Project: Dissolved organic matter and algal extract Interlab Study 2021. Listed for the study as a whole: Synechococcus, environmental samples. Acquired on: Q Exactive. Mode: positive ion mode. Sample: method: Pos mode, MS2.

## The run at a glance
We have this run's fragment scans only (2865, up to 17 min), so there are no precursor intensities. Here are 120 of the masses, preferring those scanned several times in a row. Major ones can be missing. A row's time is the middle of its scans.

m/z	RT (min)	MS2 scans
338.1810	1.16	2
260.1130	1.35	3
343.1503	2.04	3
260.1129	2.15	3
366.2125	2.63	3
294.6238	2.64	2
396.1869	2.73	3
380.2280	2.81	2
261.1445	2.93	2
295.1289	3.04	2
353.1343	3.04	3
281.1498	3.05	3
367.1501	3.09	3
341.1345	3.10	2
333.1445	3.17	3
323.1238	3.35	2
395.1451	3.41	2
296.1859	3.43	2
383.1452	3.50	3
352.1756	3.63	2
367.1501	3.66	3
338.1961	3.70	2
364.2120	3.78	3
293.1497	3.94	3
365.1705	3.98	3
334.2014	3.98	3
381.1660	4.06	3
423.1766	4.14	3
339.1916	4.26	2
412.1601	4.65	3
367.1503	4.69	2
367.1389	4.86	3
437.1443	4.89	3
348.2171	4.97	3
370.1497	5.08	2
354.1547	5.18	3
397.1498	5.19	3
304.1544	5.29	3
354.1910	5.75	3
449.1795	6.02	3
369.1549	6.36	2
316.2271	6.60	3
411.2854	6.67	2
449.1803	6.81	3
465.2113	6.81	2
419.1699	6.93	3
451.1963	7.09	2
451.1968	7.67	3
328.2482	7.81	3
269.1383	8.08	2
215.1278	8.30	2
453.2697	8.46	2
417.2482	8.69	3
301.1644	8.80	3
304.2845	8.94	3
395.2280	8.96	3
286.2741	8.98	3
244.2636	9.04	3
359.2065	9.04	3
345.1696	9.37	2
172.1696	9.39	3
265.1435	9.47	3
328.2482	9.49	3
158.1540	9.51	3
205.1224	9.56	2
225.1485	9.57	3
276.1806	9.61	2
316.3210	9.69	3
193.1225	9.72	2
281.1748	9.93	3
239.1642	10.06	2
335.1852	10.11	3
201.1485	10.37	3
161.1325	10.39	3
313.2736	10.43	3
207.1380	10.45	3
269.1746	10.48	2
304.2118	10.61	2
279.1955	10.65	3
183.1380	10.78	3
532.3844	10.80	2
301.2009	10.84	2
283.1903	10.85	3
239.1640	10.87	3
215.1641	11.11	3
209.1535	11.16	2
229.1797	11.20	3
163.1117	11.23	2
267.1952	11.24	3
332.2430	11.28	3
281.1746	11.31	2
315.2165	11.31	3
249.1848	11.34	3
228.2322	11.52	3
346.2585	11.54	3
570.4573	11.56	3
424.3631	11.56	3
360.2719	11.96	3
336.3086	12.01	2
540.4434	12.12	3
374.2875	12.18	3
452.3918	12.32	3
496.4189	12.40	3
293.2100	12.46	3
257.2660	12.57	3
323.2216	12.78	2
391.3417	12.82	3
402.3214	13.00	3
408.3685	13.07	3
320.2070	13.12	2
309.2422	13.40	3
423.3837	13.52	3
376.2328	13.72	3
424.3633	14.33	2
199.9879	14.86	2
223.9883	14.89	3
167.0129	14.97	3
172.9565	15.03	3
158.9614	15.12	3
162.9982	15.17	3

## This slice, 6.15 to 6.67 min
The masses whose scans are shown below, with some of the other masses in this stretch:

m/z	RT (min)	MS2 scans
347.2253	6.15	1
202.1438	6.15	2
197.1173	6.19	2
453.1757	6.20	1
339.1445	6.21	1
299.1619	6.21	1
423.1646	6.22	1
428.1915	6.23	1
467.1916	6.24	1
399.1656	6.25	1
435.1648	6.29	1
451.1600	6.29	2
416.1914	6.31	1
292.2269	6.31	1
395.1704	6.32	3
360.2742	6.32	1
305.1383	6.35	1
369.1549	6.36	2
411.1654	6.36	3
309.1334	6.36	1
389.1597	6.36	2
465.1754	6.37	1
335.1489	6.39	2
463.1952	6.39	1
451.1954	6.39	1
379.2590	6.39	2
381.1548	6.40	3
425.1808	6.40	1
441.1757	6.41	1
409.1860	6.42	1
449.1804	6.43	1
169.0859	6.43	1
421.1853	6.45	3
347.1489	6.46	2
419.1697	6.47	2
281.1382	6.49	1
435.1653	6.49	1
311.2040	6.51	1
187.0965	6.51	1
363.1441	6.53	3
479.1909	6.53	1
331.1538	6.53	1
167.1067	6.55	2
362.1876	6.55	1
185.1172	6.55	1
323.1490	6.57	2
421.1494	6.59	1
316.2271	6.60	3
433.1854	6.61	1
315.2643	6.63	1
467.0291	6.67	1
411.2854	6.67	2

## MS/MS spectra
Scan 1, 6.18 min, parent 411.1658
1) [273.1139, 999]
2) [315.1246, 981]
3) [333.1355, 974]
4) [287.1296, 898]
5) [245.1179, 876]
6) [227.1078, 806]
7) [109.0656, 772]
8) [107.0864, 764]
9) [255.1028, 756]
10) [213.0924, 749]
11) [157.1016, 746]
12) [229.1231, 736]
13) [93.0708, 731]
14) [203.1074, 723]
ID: Ion C20H27O9+, likely [M+H]+ of C20H26O9; structure open. Estimated probability 0.94.
Annotated peaks: m/z 333.1355 C18H21O6+ (C2H6O3 lost); m/z 315.1246 C18H19O5+; m/z 287.1296 C17H19O4+; m/z 273.1139 C16H17O4+; m/z 245.1179 C15H17O3+; m/z 229.1231 C15H17O2+; m/z 227.1078 C15H15O2+; m/z 213.0924 C14H13O2+; m/z 203.1074 C13H15O2+; m/z 157.1016 C12H13+; m/z 109.0656 C7H9O+; m/z 107.0864 C8H11+; m/z 93.0708 C7H9+

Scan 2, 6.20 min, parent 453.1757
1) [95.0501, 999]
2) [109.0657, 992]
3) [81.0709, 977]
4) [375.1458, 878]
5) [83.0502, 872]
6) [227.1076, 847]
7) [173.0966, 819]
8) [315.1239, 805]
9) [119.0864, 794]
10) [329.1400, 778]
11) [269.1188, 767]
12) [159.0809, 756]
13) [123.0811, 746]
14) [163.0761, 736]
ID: Ion C22H29O10+, likely [M+H]+ of C22H28O10; structure open. Estimated probability 0.96.
Annotated peaks: m/z 375.1458 C20H23O7+ (C2H6O3 lost); m/z 329.1400 C19H21O5+; m/z 315.1239 C18H19O5+; m/z 269.1188 C17H17O3+; m/z 227.1076 C15H15O2+; m/z 173.0966 C12H13O+; m/z 163.0761 C10H11O2+; m/z 159.0809 C11H11O+; m/z 119.0864 C9H11+; m/z 109.0657 C7H9O+; m/z 95.0501 C6H7O+; m/z 83.0502 C5H7O+; m/z 81.0709 C6H9+

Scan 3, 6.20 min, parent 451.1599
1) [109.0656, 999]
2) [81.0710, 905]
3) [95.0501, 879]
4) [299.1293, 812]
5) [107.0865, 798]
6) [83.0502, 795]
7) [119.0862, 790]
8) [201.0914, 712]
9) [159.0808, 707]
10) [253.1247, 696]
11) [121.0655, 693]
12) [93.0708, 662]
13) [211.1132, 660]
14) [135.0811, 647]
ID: Ion C22H27O10+, likely [M+H]+ of C22H26O10; structure open. Estimated probability 0.88.
Annotated peaks: m/z 299.1293 C18H19O4+; m/z 253.1247 C17H17O2+; m/z 211.1132 C15H15O+; m/z 201.0914 C13H13O2+; m/z 159.0808 C11H11O+; m/z 121.0655 C8H9O+; m/z 119.0862 C9H11+; m/z 109.0656 C7H9O+; m/z 107.0865 C8H11+; m/z 95.0501 C6H7O+; m/z 93.0708 C7H9+; m/z 83.0502 C5H7O+; m/z 81.0710 C6H9+

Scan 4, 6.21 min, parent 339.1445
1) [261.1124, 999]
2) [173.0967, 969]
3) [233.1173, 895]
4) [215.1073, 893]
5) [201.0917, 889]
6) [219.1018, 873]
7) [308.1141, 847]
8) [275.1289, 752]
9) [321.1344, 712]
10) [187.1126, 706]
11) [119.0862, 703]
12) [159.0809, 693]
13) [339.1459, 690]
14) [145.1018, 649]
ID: Ion C17H23O7+, likely [M+H]+ of C17H22O7; structure open. Estimated probability 0.96.
Annotated peaks: m/z 339.1459 C17H23O7+ (precursor); m/z 321.1344 C17H21O6+ (H2O lost); m/z 275.1289 C16H19O4+ (CH2O2 + H2O lost); m/z 215.1073 C14H15O2+; m/z 201.0917 C13H13O2+; m/z 187.1126 C13H15O+; m/z 173.0967 C12H13O+; m/z 159.0809 C11H11O+; m/z 119.0862 C9H11+

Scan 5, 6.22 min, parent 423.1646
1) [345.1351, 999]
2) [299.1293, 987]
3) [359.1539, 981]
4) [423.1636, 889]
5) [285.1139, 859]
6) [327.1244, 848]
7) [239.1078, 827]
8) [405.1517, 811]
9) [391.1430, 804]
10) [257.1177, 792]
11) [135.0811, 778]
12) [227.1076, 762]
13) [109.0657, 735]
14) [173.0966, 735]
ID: The ion is C21H27O9+. Estimated probability 1.00.
Annotated peaks: m/z 423.1636 C21H27O9+ (precursor); m/z 345.1351 C19H21O6+ (C2H6O3 lost); m/z 327.1244 C19H19O5+; m/z 299.1293 C18H19O4+; m/z 285.1139 C17H17O4+; m/z 239.1078 C16H15O2+; m/z 227.1076 C15H15O2+; m/z 173.0966 C12H13O+; m/z 109.0657 C7H9O+

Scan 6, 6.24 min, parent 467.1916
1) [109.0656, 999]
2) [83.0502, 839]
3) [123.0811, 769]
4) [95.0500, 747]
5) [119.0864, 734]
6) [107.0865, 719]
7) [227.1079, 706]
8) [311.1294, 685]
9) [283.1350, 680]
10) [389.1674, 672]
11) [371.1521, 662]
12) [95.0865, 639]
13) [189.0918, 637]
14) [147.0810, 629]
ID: The ion is C23H31O10+. Estimated probability 0.99.
Annotated peaks: m/z 371.1521 C21H23O6+; m/z 283.1350 C18H19O3+; m/z 227.1079 C15H15O2+; m/z 189.0918 C12H13O2+; m/z 147.0810 C10H11O+; m/z 119.0864 C9H11+; m/z 109.0656 C7H9O+; m/z 107.0865 C8H11+; m/z 95.0865 C7H11+; m/z 95.0500 C6H7O+; m/z 83.0502 C5H7O+

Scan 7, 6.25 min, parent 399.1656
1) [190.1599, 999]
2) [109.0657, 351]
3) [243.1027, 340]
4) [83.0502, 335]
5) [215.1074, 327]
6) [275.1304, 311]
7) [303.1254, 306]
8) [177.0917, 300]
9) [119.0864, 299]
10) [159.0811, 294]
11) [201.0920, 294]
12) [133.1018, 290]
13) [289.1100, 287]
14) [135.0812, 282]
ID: Ion C19H27O9+, likely [M+H]+ of C19H26O9; structure open. Estimated probability 0.82.
Annotated peaks: m/z 303.1254 C17H19O5+; m/z 275.1304 C16H19O4+; m/z 215.1074 C14H15O2+; m/z 201.0920 C13H13O2+; m/z 177.0917 C11H13O2+; m/z 159.0811 C11H11O+; m/z 119.0864 C9H11+; m/z 109.0657 C7H9O+; m/z 83.0502 C5H7O+

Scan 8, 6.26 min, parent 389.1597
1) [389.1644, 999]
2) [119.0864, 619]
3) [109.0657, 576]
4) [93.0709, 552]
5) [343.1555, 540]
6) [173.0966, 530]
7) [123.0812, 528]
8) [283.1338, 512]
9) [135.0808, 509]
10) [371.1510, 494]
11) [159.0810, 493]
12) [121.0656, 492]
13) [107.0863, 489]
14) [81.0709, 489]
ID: Ion C21H25O7+, likely [M+H]+ of C21H24O7; structure open. Estimated probability 0.85.
Annotated peaks: m/z 389.1644 C21H25O7+ (precursor); m/z 371.1510 C21H23O6+ (H2O lost); m/z 343.1555 C20H23O5+ (CH2O2 lost); m/z 283.1338 C18H19O3+; m/z 173.0966 C12H13O+; m/z 159.0810 C11H11O+; m/z 121.0656 C8H9O+; m/z 119.0864 C9H11+; m/z 109.0657 C7H9O+; m/z 107.0863 C8H11+; m/z 93.0709 C7H9+; m/z 81.0709 C6H9+

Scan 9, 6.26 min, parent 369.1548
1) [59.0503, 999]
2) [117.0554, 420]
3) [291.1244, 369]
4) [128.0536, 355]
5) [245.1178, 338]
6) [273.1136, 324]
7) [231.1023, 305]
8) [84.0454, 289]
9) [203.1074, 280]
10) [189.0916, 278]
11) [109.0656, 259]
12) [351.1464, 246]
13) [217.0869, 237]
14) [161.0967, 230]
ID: Ion C18H25O8+, likely [M+H]+ of C18H24O8; structure open. Estimated probability 0.91.
Annotated peaks: m/z 351.1464 C18H23O7+ (H2O lost); m/z 291.1244 C16H19O5+ (C2H6O3 lost); m/z 273.1136 C16H17O4+; m/z 231.1023 C14H15O3+; m/z 217.0869 C13H13O3+; m/z 203.1074 C13H15O2+; m/z 189.0916 C12H13O2+; m/z 161.0967 C11H13O+; m/z 117.0554 C5H9O3+; m/z 109.0656 C7H9O+; m/z 59.0503 C3H7O+

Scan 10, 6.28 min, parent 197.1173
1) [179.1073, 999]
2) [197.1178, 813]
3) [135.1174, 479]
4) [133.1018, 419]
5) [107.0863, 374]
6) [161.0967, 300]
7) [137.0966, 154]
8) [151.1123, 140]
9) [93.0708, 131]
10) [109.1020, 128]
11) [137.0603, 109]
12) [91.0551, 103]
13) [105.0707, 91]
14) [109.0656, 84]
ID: Loliolide, C11H16O3, [M+H]+, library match (level 2). SMILES CC1(C)CC(O)CC2(C)OC(=O)C=C12. Compound class: Organoheterocyclic compounds > Benzofurans.
Annotated peaks: m/z 197.1178 C11H17O3+ (precursor); m/z 179.1073 C11H15O2+ (H2O lost); m/z 161.0967 C11H13O+ (2 H2O lost); m/z 151.1123 C10H15O+ (CH2O2 lost); m/z 137.0966 C9H13O+ (C2H4O2 lost); m/z 137.0603 C8H9O2+ (C3H8O lost); m/z 135.1174 C10H15+ (CH2O3 lost); m/z 109.1020 C8H13+ (C3H4O3 lost); m/z 109.0656 C7H9O+ (C4H8O2 lost); m/z 107.0863 C8H11+ (C3H6O3 lost); m/z 105.0707 C8H9+ (C3H8O3 lost); m/z 93.0708 C7H9+; m/z 91.0551 C7H7+

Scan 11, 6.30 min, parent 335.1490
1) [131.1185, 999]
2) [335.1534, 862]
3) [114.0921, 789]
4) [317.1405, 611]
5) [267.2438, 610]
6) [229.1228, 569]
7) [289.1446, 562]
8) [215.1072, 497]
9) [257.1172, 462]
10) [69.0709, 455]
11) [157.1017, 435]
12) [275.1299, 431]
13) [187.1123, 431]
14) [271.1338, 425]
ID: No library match. Formula: undetermined. Precursor loses H2O to 317.1405, CH2O2 to 289.1446, C2H4O2 to 275.1299, CH2O2 + H2O to 271.1338. Fragments with one fitting formula: 157.1017 C12H13+, 131.1185 C6H15N2O+, 114.0921 C6H12NO+.

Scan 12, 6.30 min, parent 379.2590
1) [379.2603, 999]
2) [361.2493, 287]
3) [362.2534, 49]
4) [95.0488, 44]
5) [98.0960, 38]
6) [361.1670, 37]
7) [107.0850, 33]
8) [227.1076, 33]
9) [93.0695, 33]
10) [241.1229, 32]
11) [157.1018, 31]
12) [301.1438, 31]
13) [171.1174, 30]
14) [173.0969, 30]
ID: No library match. Formula: undetermined. Fragments with one fitting formula: 173.0969 C12H13O+, 171.1174 C13H15+, 157.1018 C12H13+.

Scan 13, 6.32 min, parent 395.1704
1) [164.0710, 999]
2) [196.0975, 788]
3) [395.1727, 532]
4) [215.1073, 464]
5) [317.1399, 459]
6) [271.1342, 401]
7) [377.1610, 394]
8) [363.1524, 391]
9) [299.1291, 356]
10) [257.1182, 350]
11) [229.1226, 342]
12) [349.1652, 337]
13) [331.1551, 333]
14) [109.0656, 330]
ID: Ion C20H27O8+, likely [M+H]+ of C20H26O8; structure open. Estimated probability 0.94.
Annotated peaks: m/z 395.1727 C20H27O8+ (precursor); m/z 377.1610 C20H25O7+ (H2O lost); m/z 317.1399 C18H21O5+ (C2H6O3 lost); m/z 299.1291 C18H19O4+; m/z 271.1342 C17H19O3+; m/z 257.1182 C16H17O3+; m/z 215.1073 C14H15O2+; m/z 109.0656 C7H9O+

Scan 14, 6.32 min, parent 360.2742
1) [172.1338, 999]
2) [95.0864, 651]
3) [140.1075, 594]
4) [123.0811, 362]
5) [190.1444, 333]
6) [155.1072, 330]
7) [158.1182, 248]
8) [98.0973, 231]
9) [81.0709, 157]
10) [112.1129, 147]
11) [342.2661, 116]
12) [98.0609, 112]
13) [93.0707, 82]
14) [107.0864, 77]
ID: Ion C19H38NO5+, likely [M+H]+ of C19H37NO5; structure open. Estimated probability 0.98.
Annotated peaks: m/z 342.2661 C19H36NO4+ (H2O lost); m/z 190.1444 C9H20NO3+; m/z 172.1338 C9H18NO2+; m/z 158.1182 C8H16NO2+; m/z 155.1072 C9H15O2+; m/z 140.1075 C8H14NO+; m/z 112.1129 C7H14N+; m/z 107.0864 C8H11+; m/z 98.0973 C6H12N+; m/z 98.0609 C5H8NO+; m/z 95.0864 C7H11+; m/z 93.0707 C7H9+; m/z 81.0709 C6H9+

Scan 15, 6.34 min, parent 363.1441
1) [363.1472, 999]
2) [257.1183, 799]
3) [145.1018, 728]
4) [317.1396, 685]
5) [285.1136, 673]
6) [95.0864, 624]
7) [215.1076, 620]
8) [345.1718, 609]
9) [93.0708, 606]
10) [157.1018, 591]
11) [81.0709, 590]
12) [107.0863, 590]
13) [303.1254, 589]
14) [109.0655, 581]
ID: The ion is C19H23O7+. Estimated probability 1.00.
Annotated peaks: m/z 363.1472 C19H23O7+ (precursor); m/z 317.1396 C18H21O5+ (CH2O2 lost); m/z 303.1254 C17H19O5+ (C2H4O2 lost); m/z 285.1136 C17H17O4+ (C2H6O3 lost); m/z 257.1183 C16H17O3+; m/z 215.1076 C14H15O2+; m/z 157.1018 C12H13+; m/z 109.0655 C7H9O+; m/z 107.0863 C8H11+; m/z 95.0864 C7H11+; m/z 93.0708 C7H9+; m/z 81.0709 C6H9+

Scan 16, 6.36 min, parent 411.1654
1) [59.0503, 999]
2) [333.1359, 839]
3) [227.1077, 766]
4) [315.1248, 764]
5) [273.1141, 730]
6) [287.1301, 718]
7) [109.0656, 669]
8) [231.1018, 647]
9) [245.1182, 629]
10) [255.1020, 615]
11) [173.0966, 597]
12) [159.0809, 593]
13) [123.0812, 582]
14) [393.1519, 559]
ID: Ion C20H27O9+, likely [M+H]+ of C20H26O9; structure open. Estimated probability 0.94.
Annotated peaks: m/z 333.1359 C18H21O6+ (C2H6O3 lost); m/z 315.1248 C18H19O5+; m/z 287.1301 C17H19O4+; m/z 273.1141 C16H17O4+; m/z 245.1182 C15H17O3+; m/z 227.1077 C15H15O2+; m/z 173.0966 C12H13O+; m/z 159.0809 C11H11O+; m/z 109.0656 C7H9O+; m/z 59.0503 C3H7O+

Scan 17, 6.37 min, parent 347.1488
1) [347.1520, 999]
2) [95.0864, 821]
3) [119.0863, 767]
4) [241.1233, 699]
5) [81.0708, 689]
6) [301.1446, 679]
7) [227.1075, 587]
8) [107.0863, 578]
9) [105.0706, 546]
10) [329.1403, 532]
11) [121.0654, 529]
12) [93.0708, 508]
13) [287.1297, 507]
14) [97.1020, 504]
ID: The ion is C19H23O6+. Possibly formed in the source. Estimated probability 1.00.
Annotated peaks: m/z 347.1520 C19H23O6+ (precursor); m/z 329.1403 C19H21O5+ (H2O lost); m/z 301.1446 C18H21O4+ (CH2O2 lost); m/z 287.1297 C17H19O4+ (C2H4O2 lost); m/z 241.1233 C16H17O2+; m/z 227.1075 C15H15O2+; m/z 121.0654 C8H9O+; m/z 119.0863 C9H11+; m/z 107.0863 C8H11+; m/z 105.0706 C8H9+; m/z 97.1020 C7H13+; m/z 95.0864 C7H11+; m/z 93.0708 C7H9+; m/z 81.0708 C6H9+

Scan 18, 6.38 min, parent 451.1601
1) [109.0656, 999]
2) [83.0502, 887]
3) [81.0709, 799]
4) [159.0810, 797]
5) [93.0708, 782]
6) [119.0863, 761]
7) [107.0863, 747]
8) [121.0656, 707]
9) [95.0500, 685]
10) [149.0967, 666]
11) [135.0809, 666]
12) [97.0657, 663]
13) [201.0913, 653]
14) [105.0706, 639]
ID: Ion C22H27O10+, likely [M+H]+ of C22H26O10; structure open. Estimated probability 0.81.
Annotated peaks: m/z 159.0810 C11H11O+; m/z 149.0967 C10H13O+; m/z 121.0656 C8H9O+; m/z 119.0863 C9H11+; m/z 109.0656 C7H9O+; m/z 107.0863 C8H11+; m/z 105.0706 C8H9+; m/z 97.0657 C6H9O+; m/z 95.0500 C6H7O+; m/z 93.0708 C7H9+; m/z 83.0502 C5H7O+; m/z 81.0709 C6H9+

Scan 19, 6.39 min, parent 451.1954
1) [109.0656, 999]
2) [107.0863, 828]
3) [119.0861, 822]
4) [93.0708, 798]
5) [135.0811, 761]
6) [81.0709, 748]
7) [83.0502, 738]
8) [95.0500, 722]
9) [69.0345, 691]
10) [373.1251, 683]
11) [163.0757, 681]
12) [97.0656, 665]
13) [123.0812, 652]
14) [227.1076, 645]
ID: The ion is C23H31O9+. Estimated probability 0.99.
Annotated peaks: m/z 227.1076 C15H15O2+; m/z 163.0757 C10H11O2+; m/z 119.0861 C9H11+; m/z 109.0656 C7H9O+; m/z 107.0863 C8H11+; m/z 97.0656 C6H9O+; m/z 95.0500 C6H7O+; m/z 93.0708 C7H9+; m/z 83.0502 C5H7O+; m/z 81.0709 C6H9+; m/z 69.0345 C4H5O+

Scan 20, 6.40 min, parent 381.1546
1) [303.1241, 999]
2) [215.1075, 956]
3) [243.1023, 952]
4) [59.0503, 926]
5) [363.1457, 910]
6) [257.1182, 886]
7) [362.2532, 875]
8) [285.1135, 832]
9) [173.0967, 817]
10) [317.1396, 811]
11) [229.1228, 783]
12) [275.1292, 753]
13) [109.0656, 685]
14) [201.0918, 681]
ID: Ion C19H25O8+, likely [M+H]+ of C19H24O8; structure open. Estimated probability 0.94.
Annotated peaks: m/z 363.1457 C19H23O7+ (H2O lost); m/z 317.1396 C18H21O5+ (CH2O2 + H2O lost); m/z 303.1241 C17H19O5+ (C2H6O3 lost); m/z 285.1135 C17H17O4+; m/z 275.1292 C16H19O4+; m/z 257.1182 C16H17O3+; m/z 243.1023 C15H15O3+; m/z 229.1228 C15H17O2+; m/z 215.1075 C14H15O2+; m/z 201.0918 C13H13O2+; m/z 173.0967 C12H13O+; m/z 109.0656 C7H9O+; m/z 59.0503 C3H7O+

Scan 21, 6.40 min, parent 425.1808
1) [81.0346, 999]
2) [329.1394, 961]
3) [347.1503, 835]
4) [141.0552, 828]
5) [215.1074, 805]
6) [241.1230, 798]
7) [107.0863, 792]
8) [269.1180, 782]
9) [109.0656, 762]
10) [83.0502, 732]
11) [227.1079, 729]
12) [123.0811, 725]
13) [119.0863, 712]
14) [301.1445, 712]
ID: The ion is C21H29O9+. Estimated probability 1.00.
Annotated peaks: m/z 347.1503 C19H23O6+ (C2H6O3 lost); m/z 301.1445 C18H21O4+; m/z 241.1230 C16H17O2+; m/z 227.1079 C15H15O2+; m/z 215.1074 C14H15O2+; m/z 141.0552 C7H9O3+; m/z 119.0863 C9H11+; m/z 109.0656 C7H9O+; m/z 107.0863 C8H11+; m/z 83.0502 C5H7O+; m/z 81.0346 C5H5O+

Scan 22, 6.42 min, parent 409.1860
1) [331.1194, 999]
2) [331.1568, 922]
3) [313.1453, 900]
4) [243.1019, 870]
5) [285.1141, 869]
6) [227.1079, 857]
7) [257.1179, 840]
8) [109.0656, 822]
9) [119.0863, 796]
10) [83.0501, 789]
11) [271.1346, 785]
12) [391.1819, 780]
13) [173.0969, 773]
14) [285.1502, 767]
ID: Ion C21H29O8+, likely [M+H]+ of C21H28O8; structure open. Estimated probability 0.92.
Annotated peaks: m/z 331.1568 C19H23O5+ (C2H6O3 lost); m/z 331.1194 C18H19O6+; m/z 313.1453 C19H21O4+; m/z 285.1502 C18H21O3+; m/z 271.1346 C17H19O3+; m/z 227.1079 C15H15O2+; m/z 173.0969 C12H13O+; m/z 119.0863 C9H11+; m/z 109.0656 C7H9O+; m/z 83.0501 C5H7O+

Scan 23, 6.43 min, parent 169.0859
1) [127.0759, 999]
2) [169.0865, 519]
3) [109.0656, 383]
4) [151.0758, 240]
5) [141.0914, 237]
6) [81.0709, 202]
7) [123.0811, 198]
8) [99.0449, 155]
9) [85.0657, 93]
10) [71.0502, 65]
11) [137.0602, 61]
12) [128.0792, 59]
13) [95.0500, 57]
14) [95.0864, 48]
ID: Ion C9H13O3+, likely [M+H]+ of C9H12O3; structure open. Estimated probability 0.91.
Annotated peaks: m/z 169.0865 C9H13O3+ (precursor); m/z 151.0758 C9H11O2+ (H2O lost); m/z 141.0914 C8H13O2+ (CO lost); m/z 137.0602 C8H9O2+ (CH4O lost); m/z 127.0759 C7H11O2+ (C2H2O lost); m/z 109.0656 C7H9O+ (C2H4O2 lost); m/z 99.0449 C5H7O2+ (C4H6O lost); m/z 95.0864 C7H11+ (C2H2O3 lost); m/z 95.0500 C6H7O+ (C3H6O2 lost); m/z 85.0657 C5H9O+ (C4H4O2 lost); m/z 81.0709 C6H9+ (C3H4O3 lost); m/z 71.0502 C4H7O+ (C5H6O2 lost)
Structure candidates for C9H12O3 [M+H]+, most likely first: 0.06 3-methyl-4,7-dioxooct-2-enal, CC(=O)CCC(=O)C(C)=CC=O; 0.05 3-acetyl-4-methylhex-3-ene-2,5-dione, CC(=O)C(C)=C(C(C)=O)C(C)=O; 0.04 4-acetylhept-3-ene-2,6-dione, CC(=O)C=C(CC(C)=O)C(C)=O; 0.04 CC(=O)C1=C(C)OC2OCCC12; 0.81 none of these

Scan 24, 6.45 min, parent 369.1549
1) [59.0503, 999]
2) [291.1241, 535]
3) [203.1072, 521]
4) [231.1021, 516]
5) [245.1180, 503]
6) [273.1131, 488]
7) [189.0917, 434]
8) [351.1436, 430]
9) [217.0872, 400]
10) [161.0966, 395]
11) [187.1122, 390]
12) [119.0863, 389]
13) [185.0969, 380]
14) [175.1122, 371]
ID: Ion C18H25O8+, likely [M+H]+ of C18H24O8; structure open. Estimated probability 0.90.
Annotated peaks: m/z 291.1241 C16H19O5+ (C2H6O3 lost); m/z 273.1131 C16H17O4+; m/z 245.1180 C15H17O3+; m/z 231.1021 C14H15O3+; m/z 217.0872 C13H13O3+; m/z 203.1072 C13H15O2+; m/z 189.0917 C12H13O2+; m/z 187.1122 C13H15O+; m/z 185.0969 C13H13O+; m/z 175.1122 C12H15O+; m/z 161.0966 C11H13O+; m/z 119.0863 C9H11+; m/z 59.0503 C3H7O+

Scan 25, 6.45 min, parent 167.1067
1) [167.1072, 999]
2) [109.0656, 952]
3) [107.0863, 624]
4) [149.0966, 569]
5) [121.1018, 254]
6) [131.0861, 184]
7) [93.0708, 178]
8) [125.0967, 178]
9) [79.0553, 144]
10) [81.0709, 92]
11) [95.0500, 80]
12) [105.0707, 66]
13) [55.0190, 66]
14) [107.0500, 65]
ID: The ion is C10H15O2+. Estimated probability 1.00.
Annotated peaks: m/z 167.1072 C10H15O2+ (precursor); m/z 149.0966 C10H13O+ (H2O lost); m/z 131.0861 C10H11+ (2 H2O lost); m/z 125.0967 C8H13O+ (C2H2O lost); m/z 109.0656 C7H9O+ (C3H6O lost); m/z 107.0863 C8H11+ (C2H4O2 lost); m/z 107.0500 C7H7O+ (C3H8O lost); m/z 105.0707 C8H9+ (C2H6O2 lost); m/z 95.0500 C6H7O+ (C4H8O lost); m/z 93.0708 C7H9+ (C3H6O2 lost); m/z 81.0709 C6H9+ (C4H6O2 lost); m/z 79.0553 C6H7+ (C4H8O2 lost); m/z 55.0190 C3H3O+

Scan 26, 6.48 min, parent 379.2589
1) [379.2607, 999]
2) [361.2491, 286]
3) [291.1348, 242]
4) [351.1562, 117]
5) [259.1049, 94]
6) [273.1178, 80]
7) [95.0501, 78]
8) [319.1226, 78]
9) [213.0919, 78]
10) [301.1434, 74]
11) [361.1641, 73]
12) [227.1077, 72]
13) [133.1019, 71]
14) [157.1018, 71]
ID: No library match. Formula: undetermined. Fragments with one fitting formula: 157.1018 C12H13+, 95.0501 C6H7O+.

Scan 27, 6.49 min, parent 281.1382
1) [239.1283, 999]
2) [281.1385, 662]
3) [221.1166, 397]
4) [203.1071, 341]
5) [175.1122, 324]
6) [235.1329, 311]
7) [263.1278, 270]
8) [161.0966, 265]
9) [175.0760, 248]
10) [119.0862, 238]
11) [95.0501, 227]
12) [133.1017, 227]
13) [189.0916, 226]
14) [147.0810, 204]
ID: Ion C15H21O5+, likely [M+H]+ of C15H20O5; structure open. Estimated probability 0.84.
Annotated peaks: m/z 281.1385 C15H21O5+ (precursor); m/z 203.1071 C13H15O2+ (C2H6O3 lost); m/z 189.0916 C12H13O2+ (C3H8O3 lost); m/z 175.1122 C12H15O+; m/z 175.0760 C11H11O2+; m/z 161.0966 C11H13O+; m/z 147.0810 C10H11O+; m/z 119.0862 C9H11+; m/z 95.0501 C6H7O+

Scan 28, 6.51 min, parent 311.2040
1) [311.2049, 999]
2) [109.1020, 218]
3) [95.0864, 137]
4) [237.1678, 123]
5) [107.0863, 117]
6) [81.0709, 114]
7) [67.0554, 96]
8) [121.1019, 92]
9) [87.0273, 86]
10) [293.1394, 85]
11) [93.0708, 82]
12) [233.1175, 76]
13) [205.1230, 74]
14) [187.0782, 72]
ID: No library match. Formula: undetermined. Fragments with one fitting formula: 109.1020 C8H13+, 107.0863 C8H11+, 95.0864 C7H11+, 93.0708 C7H9+, 81.0709 C6H9+.

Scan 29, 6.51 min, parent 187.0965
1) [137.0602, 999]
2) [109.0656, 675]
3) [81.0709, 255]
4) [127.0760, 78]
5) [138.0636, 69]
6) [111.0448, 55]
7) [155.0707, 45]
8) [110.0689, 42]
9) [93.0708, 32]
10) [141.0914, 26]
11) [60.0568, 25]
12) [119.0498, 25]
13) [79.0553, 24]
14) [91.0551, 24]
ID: The ion is C9H15O4+. Estimated probability 1.00.
Annotated peaks: m/z 155.0707 C8H11O3+ (CH4O lost); m/z 137.0602 C8H9O2+; m/z 127.0760 C7H11O2+ (C2H4O2 lost); m/z 111.0448 C6H7O2+ (C3H8O2 lost); m/z 109.0656 C7H9O+ (C2H6O3 lost); m/z 81.0709 C6H9+

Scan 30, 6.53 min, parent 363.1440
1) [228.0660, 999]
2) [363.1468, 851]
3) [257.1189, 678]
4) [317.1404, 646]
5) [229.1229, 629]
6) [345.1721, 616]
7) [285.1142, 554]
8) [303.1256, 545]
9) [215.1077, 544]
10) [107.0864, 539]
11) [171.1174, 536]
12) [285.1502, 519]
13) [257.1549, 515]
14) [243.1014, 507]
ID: Ion C19H23O7+, likely [M+H]+ of C19H22O7; structure open. Estimated probability 0.95.
Annotated peaks: m/z 363.1468 C19H23O7+ (precursor); m/z 317.1404 C18H21O5+ (CH2O2 lost); m/z 303.1256 C17H19O5+ (C2H4O2 lost); m/z 285.1502 C18H21O3+ (CH2O4 lost); m/z 285.1142 C17H17O4+ (C2H6O3 lost); m/z 257.1549 C17H21O2+; m/z 257.1189 C16H17O3+; m/z 229.1229 C15H17O2+; m/z 215.1077 C14H15O2+; m/z 171.1174 C13H15+; m/z 107.0864 C8H11+
Structure candidates for C19H22O7 [M+H]+, most likely first: 0.14 Nagilactone C, CC(C)c1oc(=O)cc2c1C(O)C1OC(=O)C3(C)C(O)C4OC4C2(C)C13; 0.04 CC1C(=O)OC2CC34C5OC(=O)C3(OC3OC(=O)C(C)C34C(C)C5C)C21; 0.82 none of these

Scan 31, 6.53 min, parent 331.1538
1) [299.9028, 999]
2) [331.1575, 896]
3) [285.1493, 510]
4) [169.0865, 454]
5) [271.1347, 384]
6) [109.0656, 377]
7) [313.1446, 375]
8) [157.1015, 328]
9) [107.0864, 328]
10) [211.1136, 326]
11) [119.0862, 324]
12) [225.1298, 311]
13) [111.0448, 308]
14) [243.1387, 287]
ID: Ion C19H23O5+, likely [M+H]+ of C19H22O5; structure open. Estimated probability 0.83.
Annotated peaks: m/z 331.1575 C19H23O5+ (precursor); m/z 313.1446 C19H21O4+ (H2O lost); m/z 271.1347 C17H19O3+ (C2H4O2 lost); m/z 243.1387 C16H19O2+ (C3H4O3 lost); m/z 225.1298 C16H17O+; m/z 211.1136 C15H15O+; m/z 169.0865 C9H13O3+; m/z 157.1015 C12H13+; m/z 119.0862 C9H11+; m/z 111.0448 C6H7O2+; m/z 109.0656 C7H9O+; m/z 107.0864 C8H11+

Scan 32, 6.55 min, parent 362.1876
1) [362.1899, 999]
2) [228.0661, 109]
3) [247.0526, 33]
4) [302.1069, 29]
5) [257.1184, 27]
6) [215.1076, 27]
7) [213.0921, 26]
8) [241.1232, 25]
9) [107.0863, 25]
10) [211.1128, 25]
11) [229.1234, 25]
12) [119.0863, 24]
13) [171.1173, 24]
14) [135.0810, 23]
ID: Likely calcium adduct ion: CaC18H30N2O3+. Estimated probability 0.54.

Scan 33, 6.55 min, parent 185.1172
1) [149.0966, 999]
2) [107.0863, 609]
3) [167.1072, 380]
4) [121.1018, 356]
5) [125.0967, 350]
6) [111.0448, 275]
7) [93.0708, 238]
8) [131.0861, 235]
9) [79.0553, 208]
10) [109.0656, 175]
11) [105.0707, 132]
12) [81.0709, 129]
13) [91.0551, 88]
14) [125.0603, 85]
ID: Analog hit: 3-hydroxy-4-decenoic acid | CCCCCC=CC(O)CC(=O)O | [M+H-H2O]+ | delta +15.9949 | +O. 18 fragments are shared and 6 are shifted. That gives C10H17O3+. Treat the relationship as a lead only.
Annotated peaks: m/z 167.1072 C10H15O2+ (H2O lost); m/z 149.0966 C10H13O+ (2 H2O lost); m/z 131.0861 C10H11+ (3 H2O lost); m/z 125.0967 C8H13O+ (C2H4O2 lost); m/z 125.0603 C7H9O2+ (C3H8O lost); m/z 111.0448 C6H7O2+ (C4H10O lost); m/z 109.0656 C7H9O+ (C3H8O2 lost); m/z 107.0863 C8H11+ (C2H6O3 lost); m/z 105.0707 C8H9+; m/z 93.0708 C7H9+ (C3H8O3 lost); m/z 91.0551 C7H7+; m/z 81.0709 C6H9+; m/z 79.0553 C6H7+

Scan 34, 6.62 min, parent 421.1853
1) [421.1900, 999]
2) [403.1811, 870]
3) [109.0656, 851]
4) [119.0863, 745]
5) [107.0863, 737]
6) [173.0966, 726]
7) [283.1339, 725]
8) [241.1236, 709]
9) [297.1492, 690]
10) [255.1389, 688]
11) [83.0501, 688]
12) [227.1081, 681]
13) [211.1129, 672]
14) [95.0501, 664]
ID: Ion C22H29O8+, likely [M+H]+ of C22H28O8; structure open. Estimated probability 0.82.
Annotated peaks: m/z 421.1900 C22H29O8+ (precursor); m/z 283.1339 C18H19O3+; m/z 255.1389 C17H19O2+; m/z 241.1236 C16H17O2+; m/z 227.1081 C15H15O2+; m/z 211.1129 C15H15O+; m/z 173.0966 C12H13O+; m/z 119.0863 C9H11+; m/z 109.0656 C7H9O+; m/z 107.0863 C8H11+; m/z 95.0501 C6H7O+; m/z 83.0501 C5H7O+

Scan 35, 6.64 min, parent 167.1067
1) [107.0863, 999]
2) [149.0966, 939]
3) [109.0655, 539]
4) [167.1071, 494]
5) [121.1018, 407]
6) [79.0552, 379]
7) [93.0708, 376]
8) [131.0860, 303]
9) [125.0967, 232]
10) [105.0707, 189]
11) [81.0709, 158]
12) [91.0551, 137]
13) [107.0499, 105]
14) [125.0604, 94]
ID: The ion is C10H15O2+. Estimated probability 1.00.
Annotated peaks: m/z 167.1071 C10H15O2+ (precursor); m/z 149.0966 C10H13O+ (H2O lost); m/z 131.0860 C10H11+ (2 H2O lost); m/z 125.0967 C8H13O+ (C2H2O lost); m/z 125.0604 C7H9O2+ (C3H6 lost); m/z 109.0655 C7H9O+ (C3H6O lost); m/z 107.0863 C8H11+ (C2H4O2 lost); m/z 107.0499 C7H7O+ (C3H8O lost); m/z 105.0707 C8H9+ (C2H6O2 lost); m/z 93.0708 C7H9+ (C3H6O2 lost); m/z 91.0551 C7H7+ (C3H8O2 lost); m/z 81.0709 C6H9+ (C4H6O2 lost); m/z 79.0552 C6H7+ (C4H8O2 lost)

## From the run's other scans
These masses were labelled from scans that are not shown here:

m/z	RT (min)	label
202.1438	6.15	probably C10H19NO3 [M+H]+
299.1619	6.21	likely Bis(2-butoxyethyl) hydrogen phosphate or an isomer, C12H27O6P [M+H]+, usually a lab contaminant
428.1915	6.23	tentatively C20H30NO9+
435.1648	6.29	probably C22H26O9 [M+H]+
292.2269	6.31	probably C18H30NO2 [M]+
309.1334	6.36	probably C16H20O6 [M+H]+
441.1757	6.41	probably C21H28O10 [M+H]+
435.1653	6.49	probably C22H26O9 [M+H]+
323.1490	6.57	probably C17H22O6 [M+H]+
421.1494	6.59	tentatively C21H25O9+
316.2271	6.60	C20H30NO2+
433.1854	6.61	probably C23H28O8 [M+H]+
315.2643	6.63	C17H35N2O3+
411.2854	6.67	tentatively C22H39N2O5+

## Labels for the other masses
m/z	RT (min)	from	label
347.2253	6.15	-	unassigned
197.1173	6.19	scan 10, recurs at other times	putatively Loliolide, C11H16O3 [M+H]+ (perhaps background, or a peak's tail)
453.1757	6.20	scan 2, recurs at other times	probably C22H28O10 [M+H]+ (perhaps background, or a peak's tail)
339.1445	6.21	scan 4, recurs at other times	probably C17H22O7 [M+H]+ (perhaps background, or a peak's tail)
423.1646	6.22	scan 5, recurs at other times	C21H27O9+ (perhaps background, or a peak's tail)
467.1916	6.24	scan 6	C23H31O10+
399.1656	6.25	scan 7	probably C19H26O9 [M+H]+
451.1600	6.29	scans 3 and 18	probably C22H26O10 [M+H]+
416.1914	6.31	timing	probably [M+NH4]+ of the molecule that gives 399.1656 (C19H26O9)
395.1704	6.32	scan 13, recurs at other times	probably C20H26O8 [M+H]+ (perhaps background, or a peak's tail)
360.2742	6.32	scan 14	probably C19H37NO5 [M+H]+
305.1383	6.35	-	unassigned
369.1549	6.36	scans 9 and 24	probably C18H24O8 [M+H]+
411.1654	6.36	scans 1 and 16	probably C20H26O9 [M+H]+
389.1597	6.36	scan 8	probably C21H24O7 [M+H]+
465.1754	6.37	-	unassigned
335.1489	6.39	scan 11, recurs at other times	unassigned (perhaps background, or a peak's tail)
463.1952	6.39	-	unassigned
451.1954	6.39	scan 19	C23H31O9+
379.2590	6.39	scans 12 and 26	unassigned
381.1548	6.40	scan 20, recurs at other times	probably C19H24O8 [M+H]+ (perhaps background, or a peak's tail)
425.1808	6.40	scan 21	C21H29O9+
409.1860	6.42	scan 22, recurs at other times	probably C21H28O8 [M+H]+ (perhaps background, or a peak's tail)
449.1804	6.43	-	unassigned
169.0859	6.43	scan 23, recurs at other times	probably C9H12O3 [M+H]+ (perhaps background, or a peak's tail)
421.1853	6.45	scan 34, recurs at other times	probably C22H28O8 [M+H]+ (perhaps background, or a peak's tail)
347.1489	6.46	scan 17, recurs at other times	C19H23O6+ (perhaps background, or a peak's tail)
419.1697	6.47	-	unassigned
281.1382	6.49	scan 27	probably C15H20O5 [M+H]+
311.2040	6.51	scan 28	unassigned
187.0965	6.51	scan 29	C9H15O4+
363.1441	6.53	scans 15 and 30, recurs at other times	probably C19H22O7 [M+H]+ (perhaps background, or a peak's tail)
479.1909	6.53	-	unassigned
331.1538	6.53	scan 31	probably C19H22O5 [M+H]+
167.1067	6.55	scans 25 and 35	C10H15O2+
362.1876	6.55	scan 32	probably a calcium adduct ion
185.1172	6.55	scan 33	C10H17O3+
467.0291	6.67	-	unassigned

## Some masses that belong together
- At 6.25 min, 2 masses probably come from one molecule, C19H26O9: 399.1656 [M+H]+ and 416.1914 [M+NH4]+.